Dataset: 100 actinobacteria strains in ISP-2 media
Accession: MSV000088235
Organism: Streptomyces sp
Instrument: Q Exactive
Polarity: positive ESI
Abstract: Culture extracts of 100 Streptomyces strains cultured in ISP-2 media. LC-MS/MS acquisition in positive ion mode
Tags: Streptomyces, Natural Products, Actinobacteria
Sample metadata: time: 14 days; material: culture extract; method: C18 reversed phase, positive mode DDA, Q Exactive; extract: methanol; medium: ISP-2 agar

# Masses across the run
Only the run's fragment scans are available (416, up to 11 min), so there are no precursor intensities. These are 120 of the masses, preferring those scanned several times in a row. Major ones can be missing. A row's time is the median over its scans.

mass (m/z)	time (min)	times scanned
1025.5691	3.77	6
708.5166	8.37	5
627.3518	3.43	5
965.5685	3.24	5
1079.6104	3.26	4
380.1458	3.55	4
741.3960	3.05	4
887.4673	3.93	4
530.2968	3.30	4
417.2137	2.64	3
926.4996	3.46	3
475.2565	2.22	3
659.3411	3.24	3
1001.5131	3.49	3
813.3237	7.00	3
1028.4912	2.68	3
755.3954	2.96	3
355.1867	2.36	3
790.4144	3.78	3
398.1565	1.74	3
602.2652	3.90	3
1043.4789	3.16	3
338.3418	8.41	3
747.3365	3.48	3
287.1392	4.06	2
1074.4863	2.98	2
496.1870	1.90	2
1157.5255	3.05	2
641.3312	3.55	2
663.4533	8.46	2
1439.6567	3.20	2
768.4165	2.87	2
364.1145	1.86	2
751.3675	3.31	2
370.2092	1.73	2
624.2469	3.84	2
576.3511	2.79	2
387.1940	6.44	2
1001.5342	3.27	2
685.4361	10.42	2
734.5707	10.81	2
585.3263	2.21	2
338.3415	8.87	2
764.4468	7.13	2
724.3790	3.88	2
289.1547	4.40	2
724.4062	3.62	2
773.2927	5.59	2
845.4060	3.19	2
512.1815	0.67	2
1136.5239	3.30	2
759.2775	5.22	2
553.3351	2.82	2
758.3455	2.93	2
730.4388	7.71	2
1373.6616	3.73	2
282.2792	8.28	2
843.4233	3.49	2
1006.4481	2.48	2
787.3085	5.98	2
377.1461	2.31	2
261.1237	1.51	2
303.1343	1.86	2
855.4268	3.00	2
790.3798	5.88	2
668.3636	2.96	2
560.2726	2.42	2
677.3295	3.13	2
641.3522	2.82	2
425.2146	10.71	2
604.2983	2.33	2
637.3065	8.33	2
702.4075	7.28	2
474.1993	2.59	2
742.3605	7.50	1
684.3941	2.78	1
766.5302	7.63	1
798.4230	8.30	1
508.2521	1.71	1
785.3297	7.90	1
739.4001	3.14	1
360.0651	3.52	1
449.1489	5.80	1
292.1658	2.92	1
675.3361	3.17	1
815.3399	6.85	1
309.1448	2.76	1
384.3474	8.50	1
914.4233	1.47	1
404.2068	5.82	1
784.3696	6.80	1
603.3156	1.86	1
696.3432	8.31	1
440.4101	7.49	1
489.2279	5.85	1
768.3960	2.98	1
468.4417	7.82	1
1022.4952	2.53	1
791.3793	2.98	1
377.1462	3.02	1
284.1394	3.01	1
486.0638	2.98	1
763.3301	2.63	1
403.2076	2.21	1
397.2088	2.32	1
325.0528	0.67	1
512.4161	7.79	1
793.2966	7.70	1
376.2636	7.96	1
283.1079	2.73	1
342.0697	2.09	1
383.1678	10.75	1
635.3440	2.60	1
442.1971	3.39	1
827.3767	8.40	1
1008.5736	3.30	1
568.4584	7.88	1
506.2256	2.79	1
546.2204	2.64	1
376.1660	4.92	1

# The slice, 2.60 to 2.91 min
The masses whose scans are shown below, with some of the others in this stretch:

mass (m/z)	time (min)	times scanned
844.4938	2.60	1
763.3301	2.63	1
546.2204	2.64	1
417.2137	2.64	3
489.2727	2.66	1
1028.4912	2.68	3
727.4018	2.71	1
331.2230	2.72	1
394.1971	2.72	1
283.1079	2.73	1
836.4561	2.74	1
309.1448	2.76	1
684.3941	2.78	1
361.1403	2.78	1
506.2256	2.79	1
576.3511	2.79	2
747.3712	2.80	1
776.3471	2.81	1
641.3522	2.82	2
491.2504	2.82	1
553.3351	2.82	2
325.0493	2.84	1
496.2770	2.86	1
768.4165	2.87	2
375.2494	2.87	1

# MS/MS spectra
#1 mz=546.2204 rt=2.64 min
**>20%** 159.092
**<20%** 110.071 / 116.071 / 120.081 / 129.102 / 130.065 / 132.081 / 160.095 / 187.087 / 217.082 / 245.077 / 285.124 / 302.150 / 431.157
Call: Low-mass fragments fit 159.092 C10H11N2+, 116.071 C5H10NO2+. Often a marker: 159.092 (tryptophan immonium); isomers are possible. No confident formula. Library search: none.

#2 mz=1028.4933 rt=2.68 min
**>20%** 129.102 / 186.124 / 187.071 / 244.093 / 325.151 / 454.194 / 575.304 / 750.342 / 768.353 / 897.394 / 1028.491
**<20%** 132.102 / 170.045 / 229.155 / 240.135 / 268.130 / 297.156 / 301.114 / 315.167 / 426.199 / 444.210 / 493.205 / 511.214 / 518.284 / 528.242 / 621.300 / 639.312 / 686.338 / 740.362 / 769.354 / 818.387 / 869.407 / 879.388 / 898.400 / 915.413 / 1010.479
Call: Low-mass fragments fit 132.102 C6H14NO2+, 129.102 C6H13N2O+. No confident formula. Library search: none.

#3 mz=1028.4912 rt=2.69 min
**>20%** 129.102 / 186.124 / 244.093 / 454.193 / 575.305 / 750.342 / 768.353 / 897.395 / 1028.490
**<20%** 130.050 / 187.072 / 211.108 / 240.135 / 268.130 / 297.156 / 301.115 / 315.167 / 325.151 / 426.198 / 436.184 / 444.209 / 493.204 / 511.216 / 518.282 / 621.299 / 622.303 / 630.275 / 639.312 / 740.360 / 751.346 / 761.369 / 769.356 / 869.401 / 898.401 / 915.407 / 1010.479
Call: Mass differences fit H2O to 1010.479. Low-mass fragments fit 130.050 C5H8NO3+, 129.102 C6H13N2O+. No confident formula. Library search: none.

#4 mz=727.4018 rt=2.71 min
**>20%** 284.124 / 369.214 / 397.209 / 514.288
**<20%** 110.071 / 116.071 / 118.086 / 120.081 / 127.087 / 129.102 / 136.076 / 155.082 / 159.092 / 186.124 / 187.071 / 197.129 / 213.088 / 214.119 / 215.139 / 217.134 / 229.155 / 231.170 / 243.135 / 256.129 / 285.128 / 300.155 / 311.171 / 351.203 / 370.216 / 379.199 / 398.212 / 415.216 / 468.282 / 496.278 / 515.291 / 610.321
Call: Ion C32H55N8O11+, likely [M+H]+ of C32H54N8O11; structure open. Likely class: Carboxylic acids and derivatives.
Chance of each structure for C32H54N8O11 [M+H]+:
  CCC(C)C(NC(=O)C(CCC(=O)O)NC(=O)CNC(=O)C1CCCN1C(=O)C(NC(=O)C(N)CC(N)=O)C(C)C)C(=O)NC(C(=O)O)C(C)C (in silico), p=0.08
  CC(C)CC(NC(=O)C(CCC(=O)O)NC(=O)CNC(=O)C1CCCN1C(=O)C(NC(=O)C(N)CC(N)=O)C(C)C)C(=O)NC(C(=O)O)C(C)C (in silico), p=0.03
  other, p=0.89
Peak assignments:
  514.288 C23H40N5O8+
  214.119 C9H16N3O3+
  186.124 C8H16N3O2+
  155.082 C7H11N2O2+
  129.102 C6H13N2O+

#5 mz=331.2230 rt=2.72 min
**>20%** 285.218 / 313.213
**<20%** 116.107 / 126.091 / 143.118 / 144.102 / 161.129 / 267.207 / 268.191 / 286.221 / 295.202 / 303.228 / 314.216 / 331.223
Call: Ion C16H31N2O5+, likely [M+H]+ of C16H30N2O5; structure open.
Chance of each structure for C16H30N2O5 [M+H]+:
  9-[[(1S)-6-amino-1-carboxyhexyl]amino]-9-oxononanoic acid, NCCCCCC(NC(=O)CCCCCCCC(=O)O)C(=O)O, p=0.10
  other, p=0.90
Peak assignments:
  331.223 C16H31N2O5+ precursor
  313.213 C16H29N2O4+ (H2O lost)
  295.202 C16H27N2O3+ (2 H2O lost)
  285.218 C15H29N2O3+ (CH2O2 lost)
  268.191 C15H26NO3+ (CH5NO2 lost)
  267.207 C15H27N2O2+ (CH2O2 + H2O lost)
  161.129 C7H17N2O2+ (C9H14O3 lost)
  143.118 C7H15N2O+ (C9H16O4 lost)
  126.091 C7H12NO+

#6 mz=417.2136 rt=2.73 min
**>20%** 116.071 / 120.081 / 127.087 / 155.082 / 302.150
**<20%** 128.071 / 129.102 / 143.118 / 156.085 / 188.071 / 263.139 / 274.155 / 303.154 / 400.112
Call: Ion C21H29N4O5+, likely [M+H]+ of C21H28N4O5; structure open.
Chance of each structure for C21H28N4O5 [M+H]+:
  NCC(=O)N1CCCC1C(=O)NC(Cc1ccccc1)C(=O)N1CCCC1C(=O)O (in silico), p=0.21
  other, p=0.79
Peak assignments:
  302.150 C16H20N3O3+ (C5H9NO2 lost)
  274.155 C15H20N3O2+ (C6H9NO3 lost)
  263.139 C14H19N2O3+ (C7H10N2O2 lost)
  155.082 C7H11N2O2+
  127.087 C6H11N2O+
  120.081 C8H10N+
  116.071 C5H10NO2+

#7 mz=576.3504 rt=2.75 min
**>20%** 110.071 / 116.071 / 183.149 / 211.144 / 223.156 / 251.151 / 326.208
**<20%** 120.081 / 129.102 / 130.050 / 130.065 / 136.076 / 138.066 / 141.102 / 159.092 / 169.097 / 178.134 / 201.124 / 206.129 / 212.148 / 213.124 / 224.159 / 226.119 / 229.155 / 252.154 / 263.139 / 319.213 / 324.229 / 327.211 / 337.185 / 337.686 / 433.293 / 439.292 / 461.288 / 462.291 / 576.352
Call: Ion C28H46N7O6+, likely [M+H]+ of C28H45N7O6; structure open.
Chance of each structure for C28H45N7O6 [M+H]+:
  CC(C)CC(NC(=O)C1CCCN1C(=O)C(CC(C)C)NC(=O)C(N)Cc1cnc[nH]1)C(=O)N1CCCC1C(=O)O, p=0.13
  CCC(C)C(NC(=O)C1CCCN1C(=O)C(NC(=O)C(N)Cc1cnc[nH]1)C(C)CC)C(=O)N1CCCC1C(=O)O (in silico), p=0.04
  CCC(C)C(NC(=O)C(N)Cc1cnc[nH]1)C(=O)N1CCCC1C(=O)NC(CC(C)C)C(=O)N1CCCC1C(=O)O (in silico), p=0.03
  other, p=0.80
Peak assignments:
  576.352 C28H46N7O6+ precursor
  251.151 C12H19N4O2+
  229.155 C11H21N2O3+
  223.156 C11H19N4O+
  211.144 C11H19N2O2+
  183.149 C10H19N2O+
  178.134 C10H16N3+
  129.102 C6H13N2O+
  120.081 C8H10N+
  116.071 C5H10NO2+
  110.071 C5H8N3+

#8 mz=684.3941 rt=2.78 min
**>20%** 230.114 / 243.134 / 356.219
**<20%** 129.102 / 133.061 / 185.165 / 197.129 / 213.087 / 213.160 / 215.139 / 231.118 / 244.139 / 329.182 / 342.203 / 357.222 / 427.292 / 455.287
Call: Ion C31H54N7O10+, likely [M+H]+ of C31H53N7O10; structure open. Likely class: Carboxylic acids and derivatives.
Peak assignments:
  215.139 C10H19N2O3+
  185.165 C10H21N2O+
  133.061 C4H9N2O3+

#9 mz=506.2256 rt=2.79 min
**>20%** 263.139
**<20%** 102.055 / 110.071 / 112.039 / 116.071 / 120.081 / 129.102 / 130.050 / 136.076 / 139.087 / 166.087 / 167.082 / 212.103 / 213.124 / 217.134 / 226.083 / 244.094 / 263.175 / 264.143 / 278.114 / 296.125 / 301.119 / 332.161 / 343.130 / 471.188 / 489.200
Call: Ion C23H32N5O8+, likely [M+H]+ of C23H31N5O8; structure open.
Chance of each structure for C23H31N5O8 [M+H]+:
  CC(=O)NC(CO)C(=O)NC(CC(N)=O)C(=O)N1CCCC1C(=O)NC(Cc1ccccc1)C(=O)O (in silico), p=0.16
  other, p=0.84
Peak assignments:
  471.188 C23H27N4O7+ (H2O + NH3 lost)
  343.130 C18H19N2O5+ (C5H13N3O3 lost)
  278.114 C13H16N3O4+
  263.139 C14H19N2O3+
  226.083 C9H12N3O4+
  167.082 C8H11N2O2+
  129.102 C6H13N2O+
  120.081 C8H10N+
  112.039 C5H6NO2+
  110.071 C5H8N3+

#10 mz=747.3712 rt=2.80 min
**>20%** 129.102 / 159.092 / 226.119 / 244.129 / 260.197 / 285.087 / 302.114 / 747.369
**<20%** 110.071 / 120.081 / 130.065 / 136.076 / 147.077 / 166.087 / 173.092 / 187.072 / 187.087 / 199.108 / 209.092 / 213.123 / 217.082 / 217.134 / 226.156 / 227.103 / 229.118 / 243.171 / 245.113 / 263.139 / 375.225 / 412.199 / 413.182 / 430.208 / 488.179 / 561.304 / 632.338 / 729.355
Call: Ion C34H51N8O11+, likely [M+H]+ of C34H50N8O11; structure open.
Peak assignments:
  747.369 C34H51N8O11+ precursor
  729.355 C34H49N8O10+ (H2O lost)
  488.179 C22H26N5O8+
  412.199 C21H26N5O4+
  263.139 C14H19N2O3+
  260.197 C12H26N3O3+
  244.129 C10H18N3O4+
  243.171 C12H23N2O3+
  229.118 C10H17N2O4+
  226.156 C11H20N3O2+
  226.119 C10H16N3O3+
  217.134 C13H17N2O+
  213.123 C10H17N2O3+
  209.092 C10H13N2O3+
  199.108 C9H15N2O3+
  187.087 C11H11N2O+
  173.092 C7H13N2O3+
  166.087 C9H12NO2+
  159.092 C10H11N2+
  147.077 C5H11N2O3+
  136.076 C8H10NO+
  130.065 C9H8N+
  129.102 C6H13N2O+
  120.081 C8H10N+
  110.071 C5H8N3+

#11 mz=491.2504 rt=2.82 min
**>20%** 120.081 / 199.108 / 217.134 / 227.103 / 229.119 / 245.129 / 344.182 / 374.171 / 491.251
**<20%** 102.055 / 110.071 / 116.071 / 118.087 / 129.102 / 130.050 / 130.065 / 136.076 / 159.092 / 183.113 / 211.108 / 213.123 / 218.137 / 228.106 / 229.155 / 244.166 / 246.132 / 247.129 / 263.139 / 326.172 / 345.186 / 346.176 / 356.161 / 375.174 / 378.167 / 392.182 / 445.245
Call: Ion C24H35N4O7+, likely [M+H]+ of C24H34N4O7; structure open.
Chance of each structure for C24H34N4O7 [M+H]+:
  CC(C)C(NC(=O)C(CCC(=O)O)NC(=O)C1CCCN1C(=O)C(N)Cc1ccccc1)C(=O)O (in silico), p=0.23
  other, p=0.77
Peak assignments:
  491.251 C24H35N4O7+ precursor
  392.182 C19H26N3O6+ (C5H9NO lost)
  374.171 C19H24N3O5+ (C5H11NO2 lost)
  344.182 C15H26N3O6+ (C9H9NO lost)
  326.172 C15H24N3O5+ (C9H11NO2 lost)
  263.139 C14H19N2O3+
  247.129 C10H19N2O5+
  245.129 C14H17N2O2+
  229.155 C11H21N2O3+
  229.119 C10H17N2O4+
  227.103 C10H15N2O4+
  217.134 C13H17N2O+
  199.108 C9H15N2O3+
  183.113 C9H15N2O2+
  136.076 C8H10NO+
  129.102 C6H13N2O+
  120.081 C8H10N+
  118.087 C5H12NO2+
  116.071 C5H10NO2+
  110.071 C5H8N3+
  102.055 C4H8NO2+

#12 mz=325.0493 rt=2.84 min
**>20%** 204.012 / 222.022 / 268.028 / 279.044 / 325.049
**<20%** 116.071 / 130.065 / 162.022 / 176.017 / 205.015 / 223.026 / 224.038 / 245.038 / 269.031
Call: Ion C13H13N2O6S+, likely [M+H]+ of C13H12N2O6S; structure open.
Peak assignments:
  325.049 C13H13N2O6S+ precursor
  279.044 C12H11N2O4S+ (CH2O2 lost)
  268.028 C11H10NO5S+ (C2H3NO lost)
  222.022 C10H8NO3S+ (C3H5NO3 lost)
  204.012 C10H6NO2S+ (C3H7NO4 lost)
  176.017 C9H6NOS+ (C4H7NO5 lost)

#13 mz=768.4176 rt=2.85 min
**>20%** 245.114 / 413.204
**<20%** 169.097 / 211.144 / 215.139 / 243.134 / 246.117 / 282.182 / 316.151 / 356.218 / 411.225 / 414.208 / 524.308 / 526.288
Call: Tentative composition C35H58N7O12+.
Peak assignments:
  282.182 C14H24N3O3+
  169.097 C8H13N2O2+

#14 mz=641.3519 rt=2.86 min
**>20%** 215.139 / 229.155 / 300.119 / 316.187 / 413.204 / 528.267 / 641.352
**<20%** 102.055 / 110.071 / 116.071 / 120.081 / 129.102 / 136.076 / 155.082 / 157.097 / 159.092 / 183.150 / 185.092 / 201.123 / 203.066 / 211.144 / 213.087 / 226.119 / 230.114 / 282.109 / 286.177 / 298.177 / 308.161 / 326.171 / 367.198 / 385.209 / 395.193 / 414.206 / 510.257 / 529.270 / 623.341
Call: Ion C29H49N6O10+, likely [M+H]+ of C29H48N6O10; structure open.
Peak assignments:
  641.352 C29H49N6O10+ precursor
  623.341 C29H47N6O9+ (H2O lost)
  528.267 C23H38N5O9+ (C6H11NO lost)
  510.257 C23H36N5O8+ (C6H13NO2 lost)
  413.204 C18H29N4O7+
  385.209 C17H29N4O6+
  326.171 C15H24N3O5+
  316.187 C14H26N3O5+
  308.161 C15H22N3O4+
  300.119 C12H18N3O6+
  298.177 C14H24N3O4+
  286.177 C13H24N3O4+
  282.109 C12H16N3O5+
  230.114 C9H16N3O4+
  229.155 C11H21N2O3+
  226.119 C10H16N3O3+
  215.139 C10H19N2O3+
  211.144 C11H19N2O2+
  203.066 C7H11N2O5+
  201.123 C9H17N2O3+
  185.092 C8H13N2O3+
  183.150 C10H19N2O+
  159.092 C10H11N2+
  157.097 C7H13N2O2+
  155.082 C7H11N2O2+
  136.076 C8H10NO+
  129.102 C6H13N2O+
  120.081 C8H10N+
  116.071 C5H10NO2+
  110.071 C5H8N3+
  102.055 C4H8NO2+

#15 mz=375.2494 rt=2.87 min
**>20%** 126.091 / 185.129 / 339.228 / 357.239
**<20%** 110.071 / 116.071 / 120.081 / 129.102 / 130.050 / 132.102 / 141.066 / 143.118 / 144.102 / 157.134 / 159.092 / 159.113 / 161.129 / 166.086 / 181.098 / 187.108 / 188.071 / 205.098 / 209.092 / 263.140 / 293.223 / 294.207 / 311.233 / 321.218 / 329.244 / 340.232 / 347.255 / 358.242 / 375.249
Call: Ion C18H35N2O6+, likely [M+H]+ of C18H34N2O6; structure open.
Peak assignments:
  375.249 C18H35N2O6+ precursor
  357.239 C18H33N2O5+ (H2O lost)
  347.255 C17H35N2O5+ (CO lost)
  339.228 C18H31N2O4+ (2 H2O lost)
  329.244 C17H33N2O4+ (CH2O2 lost)
  321.218 C18H29N2O3+ (3 H2O lost)
  311.233 C17H31N2O3+ (CH2O2 + H2O lost)
  188.071 C11H10NO2+
  187.108 C8H15N2O3+ (C10H20O3 lost)
  185.129 C9H17N2O2+ (C9H18O4 lost)
  181.098 C9H13N2O2+
  166.086 C9H12NO2+
  161.129 C7H17N2O2+
  159.092 C10H11N2+
  144.102 C7H14NO2+
  143.118 C7H15N2O+
  129.102 C6H13N2O+
  126.091 C7H12NO+
  120.081 C8H10N+

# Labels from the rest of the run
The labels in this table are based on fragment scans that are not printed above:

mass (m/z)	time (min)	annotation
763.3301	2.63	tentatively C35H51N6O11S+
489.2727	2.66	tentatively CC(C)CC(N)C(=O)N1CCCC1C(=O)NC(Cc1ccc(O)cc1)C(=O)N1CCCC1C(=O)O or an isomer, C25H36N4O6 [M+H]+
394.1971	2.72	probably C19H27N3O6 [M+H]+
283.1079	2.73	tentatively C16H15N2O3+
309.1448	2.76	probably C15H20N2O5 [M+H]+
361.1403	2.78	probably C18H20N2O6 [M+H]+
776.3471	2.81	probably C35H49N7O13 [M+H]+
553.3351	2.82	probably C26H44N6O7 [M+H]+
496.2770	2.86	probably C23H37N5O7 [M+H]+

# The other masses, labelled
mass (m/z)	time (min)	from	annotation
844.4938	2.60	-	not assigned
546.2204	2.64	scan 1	not assigned
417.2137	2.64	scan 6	probably C21H28N4O5 [M+H]+
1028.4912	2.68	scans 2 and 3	not assigned
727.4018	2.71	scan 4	probably C32H54N8O11 [M+H]+
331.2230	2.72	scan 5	probably C16H30N2O5 [M+H]+
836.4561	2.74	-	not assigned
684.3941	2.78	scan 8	probably C31H53N7O10 [M+H]+
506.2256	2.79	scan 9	probably C23H31N5O8 [M+H]+
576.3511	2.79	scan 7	probably C28H45N7O6 [M+H]+
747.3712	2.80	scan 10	probably C34H50N8O11 [M+H]+
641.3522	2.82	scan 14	probably C29H48N6O10 [M+H]+
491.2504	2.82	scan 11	probably C24H34N4O7 [M+H]+
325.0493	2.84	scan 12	probably C13H12N2O6S [M+H]+
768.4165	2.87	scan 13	tentatively C35H58N7O12+
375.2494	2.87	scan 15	probably C18H34N2O6 [M+H]+